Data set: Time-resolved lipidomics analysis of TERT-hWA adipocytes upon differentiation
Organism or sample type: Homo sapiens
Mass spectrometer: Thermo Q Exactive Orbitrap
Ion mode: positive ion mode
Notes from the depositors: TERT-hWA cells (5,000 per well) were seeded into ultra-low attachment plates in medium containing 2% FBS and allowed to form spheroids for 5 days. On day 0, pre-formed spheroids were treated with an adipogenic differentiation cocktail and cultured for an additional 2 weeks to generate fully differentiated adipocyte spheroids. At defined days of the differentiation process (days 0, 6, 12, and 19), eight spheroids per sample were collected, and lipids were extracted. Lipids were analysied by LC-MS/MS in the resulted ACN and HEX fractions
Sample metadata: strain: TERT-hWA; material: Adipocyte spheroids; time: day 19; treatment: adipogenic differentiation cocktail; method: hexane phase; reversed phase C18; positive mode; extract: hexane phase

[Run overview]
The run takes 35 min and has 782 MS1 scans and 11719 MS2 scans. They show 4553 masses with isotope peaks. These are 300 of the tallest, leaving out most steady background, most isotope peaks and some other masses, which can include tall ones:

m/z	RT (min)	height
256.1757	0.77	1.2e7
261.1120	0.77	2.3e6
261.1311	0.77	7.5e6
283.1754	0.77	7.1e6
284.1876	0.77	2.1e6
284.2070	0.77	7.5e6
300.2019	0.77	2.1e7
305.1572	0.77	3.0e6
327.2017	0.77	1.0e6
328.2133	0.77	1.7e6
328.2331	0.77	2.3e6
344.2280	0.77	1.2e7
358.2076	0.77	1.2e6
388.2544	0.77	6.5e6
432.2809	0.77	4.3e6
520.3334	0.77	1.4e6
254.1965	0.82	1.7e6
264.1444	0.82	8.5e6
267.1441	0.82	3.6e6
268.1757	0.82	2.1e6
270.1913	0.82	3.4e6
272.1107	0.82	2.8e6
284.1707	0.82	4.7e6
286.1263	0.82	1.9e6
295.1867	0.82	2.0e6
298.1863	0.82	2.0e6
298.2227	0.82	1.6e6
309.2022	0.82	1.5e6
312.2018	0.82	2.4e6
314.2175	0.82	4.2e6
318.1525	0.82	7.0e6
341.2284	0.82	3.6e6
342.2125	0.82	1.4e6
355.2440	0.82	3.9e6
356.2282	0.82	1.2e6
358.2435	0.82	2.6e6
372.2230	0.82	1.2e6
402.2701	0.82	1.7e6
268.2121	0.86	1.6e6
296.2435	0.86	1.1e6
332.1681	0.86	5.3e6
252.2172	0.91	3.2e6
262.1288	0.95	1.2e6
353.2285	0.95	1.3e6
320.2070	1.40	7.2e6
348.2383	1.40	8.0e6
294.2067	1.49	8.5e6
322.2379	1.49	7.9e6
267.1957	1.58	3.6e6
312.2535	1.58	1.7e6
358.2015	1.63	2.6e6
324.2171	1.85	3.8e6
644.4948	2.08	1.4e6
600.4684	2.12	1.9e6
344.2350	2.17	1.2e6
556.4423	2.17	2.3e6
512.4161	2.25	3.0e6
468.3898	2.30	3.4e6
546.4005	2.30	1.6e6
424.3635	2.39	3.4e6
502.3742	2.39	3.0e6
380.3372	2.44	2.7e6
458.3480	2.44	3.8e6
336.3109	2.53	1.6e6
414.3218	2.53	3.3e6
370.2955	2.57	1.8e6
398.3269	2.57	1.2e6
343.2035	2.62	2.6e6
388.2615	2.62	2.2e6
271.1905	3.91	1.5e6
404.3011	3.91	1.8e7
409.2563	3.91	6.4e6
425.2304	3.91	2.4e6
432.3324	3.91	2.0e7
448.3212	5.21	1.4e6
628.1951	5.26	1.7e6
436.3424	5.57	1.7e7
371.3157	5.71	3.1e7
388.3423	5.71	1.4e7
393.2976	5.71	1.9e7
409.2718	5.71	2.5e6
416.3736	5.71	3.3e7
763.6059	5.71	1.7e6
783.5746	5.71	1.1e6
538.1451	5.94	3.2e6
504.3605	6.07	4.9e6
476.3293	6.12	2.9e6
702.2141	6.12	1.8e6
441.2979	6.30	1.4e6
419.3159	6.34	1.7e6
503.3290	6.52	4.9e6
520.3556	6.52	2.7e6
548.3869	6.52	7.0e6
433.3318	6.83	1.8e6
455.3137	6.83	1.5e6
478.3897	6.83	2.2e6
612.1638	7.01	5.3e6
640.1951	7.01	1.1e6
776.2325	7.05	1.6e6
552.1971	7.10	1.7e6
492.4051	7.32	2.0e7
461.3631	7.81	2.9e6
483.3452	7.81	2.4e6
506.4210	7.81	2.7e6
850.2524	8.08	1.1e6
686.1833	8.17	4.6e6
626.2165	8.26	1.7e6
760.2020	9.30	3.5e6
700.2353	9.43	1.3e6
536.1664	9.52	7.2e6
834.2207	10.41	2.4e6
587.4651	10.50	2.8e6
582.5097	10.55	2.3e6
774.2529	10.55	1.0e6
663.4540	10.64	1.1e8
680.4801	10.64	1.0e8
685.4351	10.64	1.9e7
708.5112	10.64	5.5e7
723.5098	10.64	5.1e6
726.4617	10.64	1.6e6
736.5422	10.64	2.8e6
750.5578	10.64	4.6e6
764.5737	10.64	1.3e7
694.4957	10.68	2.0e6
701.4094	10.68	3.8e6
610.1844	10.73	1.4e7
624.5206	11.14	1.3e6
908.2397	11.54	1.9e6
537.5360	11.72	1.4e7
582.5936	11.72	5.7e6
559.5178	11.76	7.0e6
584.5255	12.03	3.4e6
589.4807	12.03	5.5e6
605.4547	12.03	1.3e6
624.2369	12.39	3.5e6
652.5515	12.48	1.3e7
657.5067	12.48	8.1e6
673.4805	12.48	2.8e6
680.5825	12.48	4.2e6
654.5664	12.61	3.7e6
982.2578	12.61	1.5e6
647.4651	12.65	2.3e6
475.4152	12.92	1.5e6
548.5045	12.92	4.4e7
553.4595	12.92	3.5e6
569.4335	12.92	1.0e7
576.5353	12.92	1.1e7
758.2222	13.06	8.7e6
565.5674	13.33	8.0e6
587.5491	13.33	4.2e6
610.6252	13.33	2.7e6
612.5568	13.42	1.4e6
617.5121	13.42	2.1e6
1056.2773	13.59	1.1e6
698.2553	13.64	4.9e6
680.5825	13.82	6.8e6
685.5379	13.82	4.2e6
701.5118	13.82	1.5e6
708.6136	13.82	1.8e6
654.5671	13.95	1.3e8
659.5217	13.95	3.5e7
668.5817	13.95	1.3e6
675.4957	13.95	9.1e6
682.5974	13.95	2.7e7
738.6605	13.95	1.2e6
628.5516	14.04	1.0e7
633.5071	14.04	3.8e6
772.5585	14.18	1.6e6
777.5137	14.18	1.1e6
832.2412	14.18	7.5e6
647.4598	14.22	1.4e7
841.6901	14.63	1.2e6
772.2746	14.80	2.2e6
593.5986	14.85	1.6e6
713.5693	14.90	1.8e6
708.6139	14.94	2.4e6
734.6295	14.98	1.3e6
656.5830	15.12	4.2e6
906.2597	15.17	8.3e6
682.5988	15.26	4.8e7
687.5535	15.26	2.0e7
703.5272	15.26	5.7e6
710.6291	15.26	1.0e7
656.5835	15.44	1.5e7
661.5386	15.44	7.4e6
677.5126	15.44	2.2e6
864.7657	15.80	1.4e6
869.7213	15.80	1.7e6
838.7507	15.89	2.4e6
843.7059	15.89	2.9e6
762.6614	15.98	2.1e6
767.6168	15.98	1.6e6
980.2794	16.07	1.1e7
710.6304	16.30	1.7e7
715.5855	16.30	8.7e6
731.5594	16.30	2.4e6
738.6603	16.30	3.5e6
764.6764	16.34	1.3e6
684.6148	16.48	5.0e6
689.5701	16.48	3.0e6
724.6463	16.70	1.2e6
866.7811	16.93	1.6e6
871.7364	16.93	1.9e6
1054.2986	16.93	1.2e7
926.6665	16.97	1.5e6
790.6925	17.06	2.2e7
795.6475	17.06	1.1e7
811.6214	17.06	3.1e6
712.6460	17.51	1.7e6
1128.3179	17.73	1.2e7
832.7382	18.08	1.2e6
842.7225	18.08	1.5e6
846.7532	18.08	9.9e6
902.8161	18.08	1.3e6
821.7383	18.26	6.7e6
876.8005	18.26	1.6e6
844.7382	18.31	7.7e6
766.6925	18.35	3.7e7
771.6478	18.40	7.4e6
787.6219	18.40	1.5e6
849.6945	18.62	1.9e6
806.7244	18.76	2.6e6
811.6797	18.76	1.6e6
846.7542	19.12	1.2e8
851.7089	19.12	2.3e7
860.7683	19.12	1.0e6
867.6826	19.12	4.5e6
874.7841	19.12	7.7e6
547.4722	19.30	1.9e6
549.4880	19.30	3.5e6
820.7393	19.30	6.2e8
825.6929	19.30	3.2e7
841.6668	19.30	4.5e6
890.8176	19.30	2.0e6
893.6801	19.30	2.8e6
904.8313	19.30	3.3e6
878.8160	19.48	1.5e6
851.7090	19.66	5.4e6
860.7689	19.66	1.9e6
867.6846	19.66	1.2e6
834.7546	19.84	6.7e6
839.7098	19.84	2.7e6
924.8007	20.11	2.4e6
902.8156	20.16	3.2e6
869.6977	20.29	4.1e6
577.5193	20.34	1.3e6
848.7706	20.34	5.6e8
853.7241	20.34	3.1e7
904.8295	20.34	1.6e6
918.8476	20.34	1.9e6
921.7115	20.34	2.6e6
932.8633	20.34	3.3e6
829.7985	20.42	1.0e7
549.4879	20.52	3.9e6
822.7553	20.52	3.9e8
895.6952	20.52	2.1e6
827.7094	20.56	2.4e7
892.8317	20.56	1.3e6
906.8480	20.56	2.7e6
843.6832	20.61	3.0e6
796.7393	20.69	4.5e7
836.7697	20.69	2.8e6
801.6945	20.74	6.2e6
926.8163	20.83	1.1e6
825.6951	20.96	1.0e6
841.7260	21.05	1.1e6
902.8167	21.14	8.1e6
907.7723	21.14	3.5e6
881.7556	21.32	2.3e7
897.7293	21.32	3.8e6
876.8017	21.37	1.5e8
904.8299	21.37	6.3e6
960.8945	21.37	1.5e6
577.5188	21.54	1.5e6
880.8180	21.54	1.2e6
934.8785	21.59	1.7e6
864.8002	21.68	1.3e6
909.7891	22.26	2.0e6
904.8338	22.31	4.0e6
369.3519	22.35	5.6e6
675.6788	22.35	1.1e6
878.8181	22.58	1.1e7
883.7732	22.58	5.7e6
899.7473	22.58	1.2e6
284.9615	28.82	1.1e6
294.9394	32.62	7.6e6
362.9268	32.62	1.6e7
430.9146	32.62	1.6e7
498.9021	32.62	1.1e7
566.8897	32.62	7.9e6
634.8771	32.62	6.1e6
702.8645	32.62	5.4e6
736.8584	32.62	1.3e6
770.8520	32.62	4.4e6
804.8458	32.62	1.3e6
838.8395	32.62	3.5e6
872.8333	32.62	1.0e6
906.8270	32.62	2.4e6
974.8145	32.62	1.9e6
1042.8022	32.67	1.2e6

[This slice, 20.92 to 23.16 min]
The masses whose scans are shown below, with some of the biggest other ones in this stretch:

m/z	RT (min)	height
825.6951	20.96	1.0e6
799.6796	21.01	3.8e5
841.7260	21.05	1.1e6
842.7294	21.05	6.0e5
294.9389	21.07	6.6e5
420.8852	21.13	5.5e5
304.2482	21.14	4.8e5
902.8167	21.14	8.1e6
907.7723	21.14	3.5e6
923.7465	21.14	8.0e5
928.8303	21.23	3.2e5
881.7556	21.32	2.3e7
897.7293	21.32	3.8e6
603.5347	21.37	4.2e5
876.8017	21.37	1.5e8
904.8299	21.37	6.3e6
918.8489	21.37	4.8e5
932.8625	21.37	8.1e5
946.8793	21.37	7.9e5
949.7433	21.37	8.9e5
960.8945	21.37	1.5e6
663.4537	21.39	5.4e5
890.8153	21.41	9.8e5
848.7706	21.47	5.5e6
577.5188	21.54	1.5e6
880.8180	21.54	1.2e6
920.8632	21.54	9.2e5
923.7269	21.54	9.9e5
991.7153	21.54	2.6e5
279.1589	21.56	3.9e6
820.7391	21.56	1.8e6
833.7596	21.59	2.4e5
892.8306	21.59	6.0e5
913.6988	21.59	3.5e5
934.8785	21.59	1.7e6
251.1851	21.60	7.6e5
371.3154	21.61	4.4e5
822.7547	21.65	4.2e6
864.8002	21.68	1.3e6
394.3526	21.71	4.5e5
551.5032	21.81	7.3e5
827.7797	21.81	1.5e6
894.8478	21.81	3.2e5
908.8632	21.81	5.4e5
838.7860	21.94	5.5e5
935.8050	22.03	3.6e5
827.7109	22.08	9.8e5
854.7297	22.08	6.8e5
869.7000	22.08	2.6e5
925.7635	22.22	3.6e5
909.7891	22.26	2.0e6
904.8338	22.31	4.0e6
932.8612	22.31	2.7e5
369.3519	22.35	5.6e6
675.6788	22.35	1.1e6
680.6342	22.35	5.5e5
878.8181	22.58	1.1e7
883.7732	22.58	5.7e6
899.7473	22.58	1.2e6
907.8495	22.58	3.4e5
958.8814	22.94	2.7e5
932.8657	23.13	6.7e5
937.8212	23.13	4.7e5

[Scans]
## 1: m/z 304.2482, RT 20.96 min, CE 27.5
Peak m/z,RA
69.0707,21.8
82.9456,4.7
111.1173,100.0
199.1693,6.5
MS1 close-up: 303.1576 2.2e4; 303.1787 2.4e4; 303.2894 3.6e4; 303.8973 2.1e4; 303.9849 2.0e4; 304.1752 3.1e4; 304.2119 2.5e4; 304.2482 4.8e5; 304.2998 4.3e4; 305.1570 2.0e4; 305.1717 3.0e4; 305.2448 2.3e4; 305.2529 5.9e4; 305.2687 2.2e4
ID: Likely 2,2,4-Trimethyl-1,3-pentadienol diisobutyrate, CC(C)C(=O)OCC(C)(C)C(OC(=O)C(C)C)C(C)C (C16H30O4, [M+NH4]+). Confidence 0.88.
Candidates for C16H30O4 [M+NH4]+, with the chance of each: 2,2,4-Trimethyl-1,3-pentadienol diisobutyrate, CC(C)C(=O)OCC(C)(C)C(OC(=O)C(C)C)C(C)C (88%); (3-butanoyloxy-2,2,4-trimethylpentyl) butanoate, CCCC(=O)OCC(C)(C)C(OC(=O)CCC)C(C)C (4%); not listed (8%)

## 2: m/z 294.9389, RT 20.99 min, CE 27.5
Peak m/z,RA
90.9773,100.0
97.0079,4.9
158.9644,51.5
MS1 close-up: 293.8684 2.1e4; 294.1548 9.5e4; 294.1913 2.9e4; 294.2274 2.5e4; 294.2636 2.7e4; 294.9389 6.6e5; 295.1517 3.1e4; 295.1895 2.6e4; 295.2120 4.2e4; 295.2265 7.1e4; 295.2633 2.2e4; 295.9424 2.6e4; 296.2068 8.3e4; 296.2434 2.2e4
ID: Likely salt cluster ion. Confidence 0.80.

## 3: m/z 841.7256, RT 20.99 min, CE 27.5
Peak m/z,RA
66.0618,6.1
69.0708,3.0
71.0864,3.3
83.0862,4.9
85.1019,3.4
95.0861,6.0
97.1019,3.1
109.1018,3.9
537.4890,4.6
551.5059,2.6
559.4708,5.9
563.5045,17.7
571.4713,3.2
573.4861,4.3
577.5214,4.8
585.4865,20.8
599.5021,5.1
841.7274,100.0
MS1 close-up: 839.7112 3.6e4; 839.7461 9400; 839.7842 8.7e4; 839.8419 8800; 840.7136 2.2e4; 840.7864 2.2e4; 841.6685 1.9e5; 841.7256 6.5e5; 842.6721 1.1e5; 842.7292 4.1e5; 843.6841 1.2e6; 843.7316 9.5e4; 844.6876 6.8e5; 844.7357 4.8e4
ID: Likely formula C52H98O6 ([M+Na]+, ion C52H98NaO6+). Confidence 0.90.

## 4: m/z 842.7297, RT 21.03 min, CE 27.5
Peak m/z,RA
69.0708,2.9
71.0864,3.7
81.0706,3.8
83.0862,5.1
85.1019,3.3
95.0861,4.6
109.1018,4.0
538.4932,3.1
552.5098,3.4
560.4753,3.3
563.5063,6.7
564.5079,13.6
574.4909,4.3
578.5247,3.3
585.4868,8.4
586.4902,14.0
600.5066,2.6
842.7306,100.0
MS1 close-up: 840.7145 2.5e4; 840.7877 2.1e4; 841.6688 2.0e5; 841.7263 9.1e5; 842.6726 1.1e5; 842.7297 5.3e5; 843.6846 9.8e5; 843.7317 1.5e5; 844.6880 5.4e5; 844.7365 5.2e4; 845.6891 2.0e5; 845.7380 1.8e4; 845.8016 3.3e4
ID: Ion formula C52H98NaO6+; adduct and structure open. What was isolated is the M+1 isotope of that ion. Confidence 0.90.

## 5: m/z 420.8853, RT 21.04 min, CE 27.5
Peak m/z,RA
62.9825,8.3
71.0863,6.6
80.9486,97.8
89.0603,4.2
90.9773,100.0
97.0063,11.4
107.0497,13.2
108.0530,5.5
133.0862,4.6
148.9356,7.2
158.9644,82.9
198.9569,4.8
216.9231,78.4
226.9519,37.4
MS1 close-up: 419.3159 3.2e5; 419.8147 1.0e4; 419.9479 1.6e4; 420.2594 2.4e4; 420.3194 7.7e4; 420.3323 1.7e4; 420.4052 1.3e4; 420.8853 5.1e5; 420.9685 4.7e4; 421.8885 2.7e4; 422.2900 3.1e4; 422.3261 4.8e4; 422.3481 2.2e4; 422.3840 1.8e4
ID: Likely inorganic or metal-containing ion. Confidence 0.80.

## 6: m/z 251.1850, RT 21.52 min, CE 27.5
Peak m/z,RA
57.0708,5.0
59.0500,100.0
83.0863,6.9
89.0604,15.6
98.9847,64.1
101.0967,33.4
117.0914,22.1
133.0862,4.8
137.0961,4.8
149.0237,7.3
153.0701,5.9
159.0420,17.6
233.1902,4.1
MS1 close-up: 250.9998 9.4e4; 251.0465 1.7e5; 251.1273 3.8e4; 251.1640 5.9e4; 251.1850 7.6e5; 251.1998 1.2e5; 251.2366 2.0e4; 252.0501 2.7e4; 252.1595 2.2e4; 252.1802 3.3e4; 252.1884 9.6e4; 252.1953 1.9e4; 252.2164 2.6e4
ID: Likely formula C12H26O5 ([M+H]+, ion C12H27O5+). Confidence 0.98.
Candidates for C12H26O5 [M+H]+, with the chance of each: Tetrapropylene glycol, CC(O)COC(C)COC(C)COC(C)CO (31%); 1-[2-[2-(2-hydroxypropoxy)propoxy]propoxy]propan-2-ol, CC(O)COCC(C)OCC(C)OCC(C)O (6%); 3-[3-[3-(3-hydroxypropoxy)propoxy]propoxy]propan-1-ol, OCCCOCCCOCCCOCCCO (5%); CC(O)COC(C)COCC(C)OCC(C)O (3%); not listed (55%)

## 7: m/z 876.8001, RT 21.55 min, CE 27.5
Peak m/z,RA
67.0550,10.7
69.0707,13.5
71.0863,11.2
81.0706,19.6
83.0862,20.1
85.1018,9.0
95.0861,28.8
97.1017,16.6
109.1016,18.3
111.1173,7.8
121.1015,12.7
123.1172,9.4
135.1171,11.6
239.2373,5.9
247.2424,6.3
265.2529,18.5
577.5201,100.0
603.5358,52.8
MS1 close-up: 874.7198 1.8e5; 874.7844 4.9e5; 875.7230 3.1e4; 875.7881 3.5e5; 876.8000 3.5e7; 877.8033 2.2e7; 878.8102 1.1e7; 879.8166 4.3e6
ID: [M+NH4]+ of TG 52:2, C55H102O6 (rule-based lipid annotation). Only the total of carbons and double bonds is known.

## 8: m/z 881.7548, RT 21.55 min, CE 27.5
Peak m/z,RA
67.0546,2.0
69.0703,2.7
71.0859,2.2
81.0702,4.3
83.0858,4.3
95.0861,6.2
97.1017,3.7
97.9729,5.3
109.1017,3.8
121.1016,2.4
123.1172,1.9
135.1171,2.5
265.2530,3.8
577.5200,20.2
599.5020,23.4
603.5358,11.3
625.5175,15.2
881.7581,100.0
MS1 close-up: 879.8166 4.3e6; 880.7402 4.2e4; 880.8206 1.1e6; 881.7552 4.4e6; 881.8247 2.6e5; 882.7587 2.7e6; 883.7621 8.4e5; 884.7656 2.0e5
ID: Elutes with scan 7, and together they fit one molecule, C55H102O6, as [M+NH4]+ there and [M+Na]+ here. The ion is then C55H102NaO6+.

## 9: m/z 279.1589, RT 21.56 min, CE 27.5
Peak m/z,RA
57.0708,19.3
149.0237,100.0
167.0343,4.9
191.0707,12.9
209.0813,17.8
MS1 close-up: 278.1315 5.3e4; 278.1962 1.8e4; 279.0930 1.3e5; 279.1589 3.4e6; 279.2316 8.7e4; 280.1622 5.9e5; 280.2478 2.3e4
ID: Likely formula C16H22O4 ([M+H]+, ion C16H23O4+). Confidence 0.96.
Candidates for C16H22O4 [M+H]+, with the chance of each: 2-O-pentan-2-yl 1-O-propyl benzene-1,2-dicarboxylate, CCCOC(=O)c1ccccc1C(=O)OC(C)CCC (6%); Dibutyl phthalate, CCCCOC(=O)c1ccccc1C(=O)OCCCC (4%); Diisobutyl phthalate, CC(C)COC(=O)c1ccccc1C(=O)OCC(C)C (3%); not listed (87%)

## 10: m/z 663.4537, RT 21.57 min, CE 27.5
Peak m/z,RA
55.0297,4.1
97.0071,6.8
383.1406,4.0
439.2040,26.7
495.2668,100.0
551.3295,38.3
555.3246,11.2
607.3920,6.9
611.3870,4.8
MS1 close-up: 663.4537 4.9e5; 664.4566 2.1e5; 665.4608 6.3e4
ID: [M+H]+ of Tris(2,4-di-tert-butylphenyl)phosphate (C42H63O4P); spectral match. CC(C)(C)c1ccc(OP(=O)(Oc2ccc(C(C)(C)C)cc2C(C)(C)C)Oc2ccc(C(C)(C)C)cc2C(C)(C)C)c(C(C)(C)C)c1 Regioisomers cannot be ruled out by MS2.

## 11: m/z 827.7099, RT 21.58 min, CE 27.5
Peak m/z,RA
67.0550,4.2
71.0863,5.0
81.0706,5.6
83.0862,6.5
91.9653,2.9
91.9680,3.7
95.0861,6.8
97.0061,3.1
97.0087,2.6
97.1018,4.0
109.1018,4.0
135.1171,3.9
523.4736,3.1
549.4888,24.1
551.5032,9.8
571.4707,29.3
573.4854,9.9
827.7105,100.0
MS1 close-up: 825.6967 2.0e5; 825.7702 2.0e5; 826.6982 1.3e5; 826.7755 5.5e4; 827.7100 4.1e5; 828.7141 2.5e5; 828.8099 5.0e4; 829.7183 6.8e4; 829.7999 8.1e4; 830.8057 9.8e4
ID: Likely formula C51H96O6 ([M+Na]+, ion C51H96NaO6+). Confidence 0.94.

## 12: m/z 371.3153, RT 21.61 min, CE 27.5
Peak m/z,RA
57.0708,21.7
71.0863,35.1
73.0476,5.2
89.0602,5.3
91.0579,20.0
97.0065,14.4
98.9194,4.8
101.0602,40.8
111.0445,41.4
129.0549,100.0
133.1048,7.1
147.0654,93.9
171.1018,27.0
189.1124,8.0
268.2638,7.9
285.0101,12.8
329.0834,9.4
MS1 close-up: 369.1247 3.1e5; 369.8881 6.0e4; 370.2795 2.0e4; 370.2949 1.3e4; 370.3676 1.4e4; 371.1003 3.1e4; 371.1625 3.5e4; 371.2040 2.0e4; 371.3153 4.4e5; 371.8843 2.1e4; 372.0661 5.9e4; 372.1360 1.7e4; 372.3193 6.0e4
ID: Formula C22H42O4, ion [M+H]+. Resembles Di(2-ethylhexyl) adipate (CCCCC(CC)COC(=O)CCCCC(=O)OCC(CC)CCCC) but not peak for peak; possibly an isomer.

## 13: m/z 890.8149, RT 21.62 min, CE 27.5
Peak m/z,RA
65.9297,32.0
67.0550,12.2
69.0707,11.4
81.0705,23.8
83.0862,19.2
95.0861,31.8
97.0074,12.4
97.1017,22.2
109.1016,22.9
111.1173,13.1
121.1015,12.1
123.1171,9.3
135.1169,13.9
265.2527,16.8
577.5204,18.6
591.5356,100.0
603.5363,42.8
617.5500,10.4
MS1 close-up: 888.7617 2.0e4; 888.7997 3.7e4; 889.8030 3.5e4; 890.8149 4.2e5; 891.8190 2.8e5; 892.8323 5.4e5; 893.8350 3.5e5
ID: triacylglycerol; TG 53:2; C56H104O6; [M+NH4]+. Only the total of carbons and double bonds is known.

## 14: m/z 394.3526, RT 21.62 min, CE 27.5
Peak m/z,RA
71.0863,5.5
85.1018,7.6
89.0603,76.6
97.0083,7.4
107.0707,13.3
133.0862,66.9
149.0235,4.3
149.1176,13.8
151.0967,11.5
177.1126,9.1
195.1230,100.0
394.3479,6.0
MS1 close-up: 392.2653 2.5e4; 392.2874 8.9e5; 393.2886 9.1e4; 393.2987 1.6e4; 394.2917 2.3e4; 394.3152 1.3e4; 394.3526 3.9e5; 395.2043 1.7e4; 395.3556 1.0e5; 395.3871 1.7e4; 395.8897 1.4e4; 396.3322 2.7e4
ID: Likely formula C21H44O5 ([M+NH4]+, ion C21H48NO5+). Confidence 0.96. Class: Organooxygen compounds.
Candidates for C21H44O5 [M+NH4]+, with the chance of each: 2-[2-[2-(2-tridecoxyethoxy)ethoxy]ethoxy]ethanol, CCCCCCCCCCCCCOCCOCCOCCOCCO (13%); 2-[2-[2-(2-tridecan-7-yloxyethoxy)ethoxy]ethoxy]ethanol, CCCCCCC(CCCCCC)OCCOCCOCCOCCO (6%); CCCCCCCCCCCC(C)OCCOCCOCCOCCO (in silico) (4%); not listed (77%)

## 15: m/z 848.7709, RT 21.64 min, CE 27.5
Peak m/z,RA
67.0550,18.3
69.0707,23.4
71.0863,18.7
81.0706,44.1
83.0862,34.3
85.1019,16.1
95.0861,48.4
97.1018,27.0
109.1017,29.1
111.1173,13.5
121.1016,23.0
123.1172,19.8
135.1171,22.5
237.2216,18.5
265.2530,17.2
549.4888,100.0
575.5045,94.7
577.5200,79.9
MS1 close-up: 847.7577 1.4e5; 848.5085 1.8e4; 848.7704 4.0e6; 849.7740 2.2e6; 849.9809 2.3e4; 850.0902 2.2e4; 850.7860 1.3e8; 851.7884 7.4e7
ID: [M+NH4]+ of TG 50:2, C53H98O6 (rule-based lipid annotation).

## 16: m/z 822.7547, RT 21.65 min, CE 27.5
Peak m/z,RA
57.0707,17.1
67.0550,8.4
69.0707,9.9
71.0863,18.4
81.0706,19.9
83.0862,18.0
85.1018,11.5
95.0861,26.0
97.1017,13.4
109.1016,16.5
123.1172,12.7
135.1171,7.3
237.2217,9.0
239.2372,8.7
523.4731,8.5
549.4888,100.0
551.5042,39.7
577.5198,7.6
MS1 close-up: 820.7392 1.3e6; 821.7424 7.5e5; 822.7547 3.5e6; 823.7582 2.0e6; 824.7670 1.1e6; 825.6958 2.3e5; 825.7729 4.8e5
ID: triacylglycerol; TG 48:1; C51H96O6; [M+NH4]+. Sum composition; the individual chains are not resolved.

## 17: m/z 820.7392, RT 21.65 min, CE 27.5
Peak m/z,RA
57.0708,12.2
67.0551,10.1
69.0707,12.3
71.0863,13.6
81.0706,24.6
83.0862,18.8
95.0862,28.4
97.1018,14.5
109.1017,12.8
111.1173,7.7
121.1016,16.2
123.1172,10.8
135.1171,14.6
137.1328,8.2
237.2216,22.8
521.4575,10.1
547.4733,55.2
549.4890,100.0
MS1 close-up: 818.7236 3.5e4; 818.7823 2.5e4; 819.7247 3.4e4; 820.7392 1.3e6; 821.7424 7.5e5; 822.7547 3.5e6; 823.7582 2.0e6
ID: Lipid: TG 48:2 (C51H94O6, [M+NH4]+).

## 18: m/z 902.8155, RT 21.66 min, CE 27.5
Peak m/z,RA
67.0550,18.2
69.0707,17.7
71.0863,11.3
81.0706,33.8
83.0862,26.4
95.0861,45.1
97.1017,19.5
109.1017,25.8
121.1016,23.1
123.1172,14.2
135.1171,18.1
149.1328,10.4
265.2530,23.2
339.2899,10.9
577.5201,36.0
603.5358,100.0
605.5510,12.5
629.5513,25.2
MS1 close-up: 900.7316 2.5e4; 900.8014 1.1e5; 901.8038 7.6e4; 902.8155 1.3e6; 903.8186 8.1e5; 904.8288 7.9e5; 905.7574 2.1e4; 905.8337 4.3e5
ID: triacylglycerol; TG 54:3; C57H104O6; [M+NH4]+. Only the total of carbons and double bonds is known.

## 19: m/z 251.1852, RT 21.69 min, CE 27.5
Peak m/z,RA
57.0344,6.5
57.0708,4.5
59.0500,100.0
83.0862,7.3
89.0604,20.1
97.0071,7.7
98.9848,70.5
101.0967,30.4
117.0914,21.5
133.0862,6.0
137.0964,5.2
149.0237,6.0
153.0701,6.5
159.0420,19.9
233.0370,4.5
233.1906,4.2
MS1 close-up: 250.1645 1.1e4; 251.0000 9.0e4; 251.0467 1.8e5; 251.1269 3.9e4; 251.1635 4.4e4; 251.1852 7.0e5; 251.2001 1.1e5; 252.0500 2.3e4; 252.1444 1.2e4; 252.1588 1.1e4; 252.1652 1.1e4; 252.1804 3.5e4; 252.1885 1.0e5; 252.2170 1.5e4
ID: Likely formula C12H26O5 ([M+H]+, ion C12H27O5+). Confidence 0.98. Class: Organooxygen compounds.
Candidates for C12H26O5 [M+H]+, with the chance of each: Tetrapropylene glycol, CC(O)COC(C)COC(C)COC(C)CO (31%); 1-[2-[2-(2-hydroxypropoxy)propoxy]propoxy]propan-2-ol, CC(O)COCC(C)OCC(C)OCC(C)O (6%); 3-[3-[3-(3-hydroxypropoxy)propoxy]propoxy]propan-1-ol, OCCCOCCCOCCCOCCCO (5%); CC(O)COC(C)COCC(C)OCC(C)O (3%); not listed (55%)

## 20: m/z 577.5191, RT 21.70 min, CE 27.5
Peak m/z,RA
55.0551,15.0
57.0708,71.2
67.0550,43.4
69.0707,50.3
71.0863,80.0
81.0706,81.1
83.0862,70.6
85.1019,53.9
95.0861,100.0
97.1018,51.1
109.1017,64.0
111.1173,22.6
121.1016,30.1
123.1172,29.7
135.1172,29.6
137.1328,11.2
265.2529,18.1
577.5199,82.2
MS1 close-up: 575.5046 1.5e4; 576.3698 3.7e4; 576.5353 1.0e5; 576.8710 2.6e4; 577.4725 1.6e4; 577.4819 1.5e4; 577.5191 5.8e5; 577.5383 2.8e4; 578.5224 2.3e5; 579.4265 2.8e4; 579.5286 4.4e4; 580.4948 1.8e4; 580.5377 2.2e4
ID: Ion formula C37H69O4+; adduct and structure open. Confidence 1.00.

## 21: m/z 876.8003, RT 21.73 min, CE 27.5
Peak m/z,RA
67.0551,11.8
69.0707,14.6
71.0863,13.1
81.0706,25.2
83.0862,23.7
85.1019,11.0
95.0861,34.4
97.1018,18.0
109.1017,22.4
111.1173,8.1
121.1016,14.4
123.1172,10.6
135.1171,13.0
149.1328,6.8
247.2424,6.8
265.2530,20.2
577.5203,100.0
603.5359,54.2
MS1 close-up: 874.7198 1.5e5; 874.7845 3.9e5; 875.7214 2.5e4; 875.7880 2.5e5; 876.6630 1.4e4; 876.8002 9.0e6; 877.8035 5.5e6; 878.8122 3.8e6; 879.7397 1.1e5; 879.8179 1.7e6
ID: Lipid: TG 52:2 (C55H102O6, [M+NH4]+).

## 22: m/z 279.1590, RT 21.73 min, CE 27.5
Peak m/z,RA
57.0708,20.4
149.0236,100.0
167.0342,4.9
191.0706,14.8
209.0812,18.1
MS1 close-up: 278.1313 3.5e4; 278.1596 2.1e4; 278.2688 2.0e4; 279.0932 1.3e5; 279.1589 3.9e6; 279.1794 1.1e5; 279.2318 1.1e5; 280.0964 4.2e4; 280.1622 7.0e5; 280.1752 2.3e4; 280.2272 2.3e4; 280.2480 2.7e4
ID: Likely formula C16H22O4 ([M+H]+, ion C16H23O4+). Confidence 0.96. Class: Benzene and substituted derivatives.
Candidates for C16H22O4 [M+H]+, with the chance of each: 2-O-pentan-2-yl 1-O-propyl benzene-1,2-dicarboxylate, CCCOC(=O)c1ccccc1C(=O)OC(C)CCC (6%); Dibutyl phthalate, CCCCOC(=O)c1ccccc1C(=O)OCCCC (4%); Diisobutyl phthalate, CC(C)COC(=O)c1ccccc1C(=O)OCC(C)C (3%); not listed (87%)

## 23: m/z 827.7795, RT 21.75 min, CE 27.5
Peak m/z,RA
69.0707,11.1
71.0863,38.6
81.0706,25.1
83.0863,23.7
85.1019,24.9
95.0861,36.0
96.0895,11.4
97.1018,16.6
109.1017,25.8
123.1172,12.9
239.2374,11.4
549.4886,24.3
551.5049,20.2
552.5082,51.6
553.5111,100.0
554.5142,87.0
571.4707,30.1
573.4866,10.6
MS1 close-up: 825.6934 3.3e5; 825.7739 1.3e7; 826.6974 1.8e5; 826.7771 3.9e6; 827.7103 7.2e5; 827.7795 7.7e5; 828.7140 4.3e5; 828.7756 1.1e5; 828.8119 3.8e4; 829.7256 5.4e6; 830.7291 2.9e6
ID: By mass alone: 109.1017 C8H13+, 95.0861 C7H11+, 85.1019 C6H13+, 81.0706 C6H9+, 71.0863 C5H11+.

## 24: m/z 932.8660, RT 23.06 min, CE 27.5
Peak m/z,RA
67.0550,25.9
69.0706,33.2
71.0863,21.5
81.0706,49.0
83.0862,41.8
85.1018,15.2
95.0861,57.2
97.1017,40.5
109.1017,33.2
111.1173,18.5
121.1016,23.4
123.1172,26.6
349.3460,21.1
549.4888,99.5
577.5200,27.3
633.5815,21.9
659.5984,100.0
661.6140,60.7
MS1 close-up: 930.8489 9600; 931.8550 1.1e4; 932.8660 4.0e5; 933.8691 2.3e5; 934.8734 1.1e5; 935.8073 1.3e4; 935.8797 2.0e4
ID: triacylglycerol; TG 56:2; C59H110O6; [M+NH4]+.

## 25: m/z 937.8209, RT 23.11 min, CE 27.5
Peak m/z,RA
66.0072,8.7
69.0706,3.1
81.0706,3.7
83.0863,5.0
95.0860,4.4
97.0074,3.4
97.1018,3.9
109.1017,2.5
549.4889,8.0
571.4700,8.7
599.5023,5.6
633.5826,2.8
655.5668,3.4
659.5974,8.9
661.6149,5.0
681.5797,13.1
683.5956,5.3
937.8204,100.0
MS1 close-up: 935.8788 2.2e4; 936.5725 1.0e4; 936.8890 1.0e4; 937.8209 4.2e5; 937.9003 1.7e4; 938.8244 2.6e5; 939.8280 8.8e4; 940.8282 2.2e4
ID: Elutes with scan 24, and the two masses fit one molecule, C59H110O6, as [M+NH4]+ there and [M+Na]+ here. The ion is then C59H110NaO6+.

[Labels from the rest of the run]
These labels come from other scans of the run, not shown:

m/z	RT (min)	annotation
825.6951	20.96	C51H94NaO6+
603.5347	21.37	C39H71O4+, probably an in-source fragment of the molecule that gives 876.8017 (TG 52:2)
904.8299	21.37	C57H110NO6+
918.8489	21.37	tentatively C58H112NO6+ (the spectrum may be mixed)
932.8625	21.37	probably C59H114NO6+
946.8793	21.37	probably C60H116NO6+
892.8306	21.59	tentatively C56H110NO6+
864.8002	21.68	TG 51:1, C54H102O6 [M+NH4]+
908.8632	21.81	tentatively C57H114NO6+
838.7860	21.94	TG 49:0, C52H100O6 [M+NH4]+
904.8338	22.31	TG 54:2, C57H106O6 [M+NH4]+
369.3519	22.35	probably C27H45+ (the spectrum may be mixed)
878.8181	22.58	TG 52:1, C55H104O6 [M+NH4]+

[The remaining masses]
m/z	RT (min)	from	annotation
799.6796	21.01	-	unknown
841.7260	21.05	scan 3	probably C52H98O6 [M+Na]+
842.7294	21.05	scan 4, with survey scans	probably an isotope peak of 841.7260
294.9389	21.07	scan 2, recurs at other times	probably a salt cluster ion (perhaps background, or a peak's tail)
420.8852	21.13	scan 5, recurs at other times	probably an inorganic or metal-containing ion (perhaps background, or a peak's tail)
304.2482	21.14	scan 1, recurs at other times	likely 2,2,4-Trimethyl-1,3-pentadienol diisobutyrate, C16H30O4 [M+NH4]+, usually a lab contaminant (perhaps background, or a peak's tail)
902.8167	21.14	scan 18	TG 54:3, C57H104O6 [M+NH4]+
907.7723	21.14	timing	probably [M+Na]+ of the molecule that gives 902.8167 (TG 54:3)
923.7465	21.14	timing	probably [M+K]+ of the molecule that gives 902.8167 (TG 54:3)
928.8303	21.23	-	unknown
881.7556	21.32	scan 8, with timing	probably [M+Na]+ of the molecule that gives 876.8017 (TG 52:2)
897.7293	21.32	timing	probably [M+K]+ of the molecule that gives 876.8017 (TG 52:2)
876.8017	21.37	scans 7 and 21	TG 52:2, C55H102O6 [M+NH4]+
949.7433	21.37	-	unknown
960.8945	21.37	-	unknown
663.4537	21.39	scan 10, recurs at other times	putatively Tris(2,4-di-tert-butylphenyl)phosphate, C42H63O4P [M+H]+, usually a lab contaminant (perhaps background, or a peak's tail)
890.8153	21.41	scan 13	TG 53:2, C56H104O6 [M+NH4]+
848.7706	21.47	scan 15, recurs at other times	TG 50:2, C53H98O6 [M+NH4]+ (perhaps background, or a peak's tail)
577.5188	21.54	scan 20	C37H69O4+
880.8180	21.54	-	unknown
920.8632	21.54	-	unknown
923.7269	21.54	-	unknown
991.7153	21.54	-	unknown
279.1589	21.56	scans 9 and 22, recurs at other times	probably C16H22O4 [M+H]+ (perhaps background, or a peak's tail)
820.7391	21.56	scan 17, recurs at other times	TG 48:2, C51H94O6 [M+NH4]+ (perhaps background, or a peak's tail)
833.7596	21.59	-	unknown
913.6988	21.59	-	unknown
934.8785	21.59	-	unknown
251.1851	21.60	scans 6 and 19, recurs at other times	probably C12H26O5 [M+H]+ (perhaps background, or a peak's tail)
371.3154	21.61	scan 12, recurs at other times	tentatively Di(2-ethylhexyl) adipate or an isomer, C22H42O4 [M+H]+, usually a lab contaminant (perhaps background, or a peak's tail)
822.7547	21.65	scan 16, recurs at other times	TG 48:1, C51H96O6 [M+NH4]+ (perhaps background, or a peak's tail)
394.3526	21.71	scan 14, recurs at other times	probably C21H44O5 [M+NH4]+ (perhaps background, or a peak's tail)
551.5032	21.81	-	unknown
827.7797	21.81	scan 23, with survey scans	probably an isotope peak of 824.7709
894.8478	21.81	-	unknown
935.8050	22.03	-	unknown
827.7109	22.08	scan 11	probably C51H96O6 [M+Na]+
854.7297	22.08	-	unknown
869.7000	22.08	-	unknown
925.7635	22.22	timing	probably [M+K]+ of the molecule that gives 904.8338 (TG 54:2)
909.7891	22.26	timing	probably [M+Na]+ of the molecule that gives 904.8338 (TG 54:2)
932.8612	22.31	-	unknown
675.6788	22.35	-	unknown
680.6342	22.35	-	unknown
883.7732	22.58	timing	probably [M+Na]+ of the molecule that gives 878.8181 (TG 52:1)
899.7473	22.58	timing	probably [M+K]+ of the molecule that gives 878.8181 (TG 52:1)
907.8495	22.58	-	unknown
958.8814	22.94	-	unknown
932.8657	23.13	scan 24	TG 56:2, C59H110O6 [M+NH4]+
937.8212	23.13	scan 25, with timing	probably [M+Na]+ of the molecule that gives 932.8657 (TG 56:2)

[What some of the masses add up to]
- At 21.14 min, 3 masses probably come from one molecule, TG 54:3 (C57H104O6): 902.8167 [M+NH4]+, 907.7723 [M+Na]+ and 923.7465 [M+K]+.
- At 21.37 min, 4 masses probably come from one molecule, TG 52:2 (C55H102O6): 876.8017 [M+NH4]+, 881.7556 [M+Na]+, 897.7293 [M+K]+ and 603.5347 fragment.
- At 22.31 min, 3 masses probably come from one molecule, TG 54:2 (C57H106O6): 904.8338 [M+NH4]+, 909.7891 [M+Na]+ and 925.7635 [M+K]+.
- At 22.58 min, 3 masses probably come from one molecule, TG 52:1 (C55H104O6): 878.8181 [M+NH4]+, 883.7732 [M+Na]+ and 899.7473 [M+K]+.
- At 23.13 min, 2 masses probably come from one molecule, TG 56:2 (C59H110O6): 932.8657 [M+NH4]+ and 937.8212 [M+Na]+.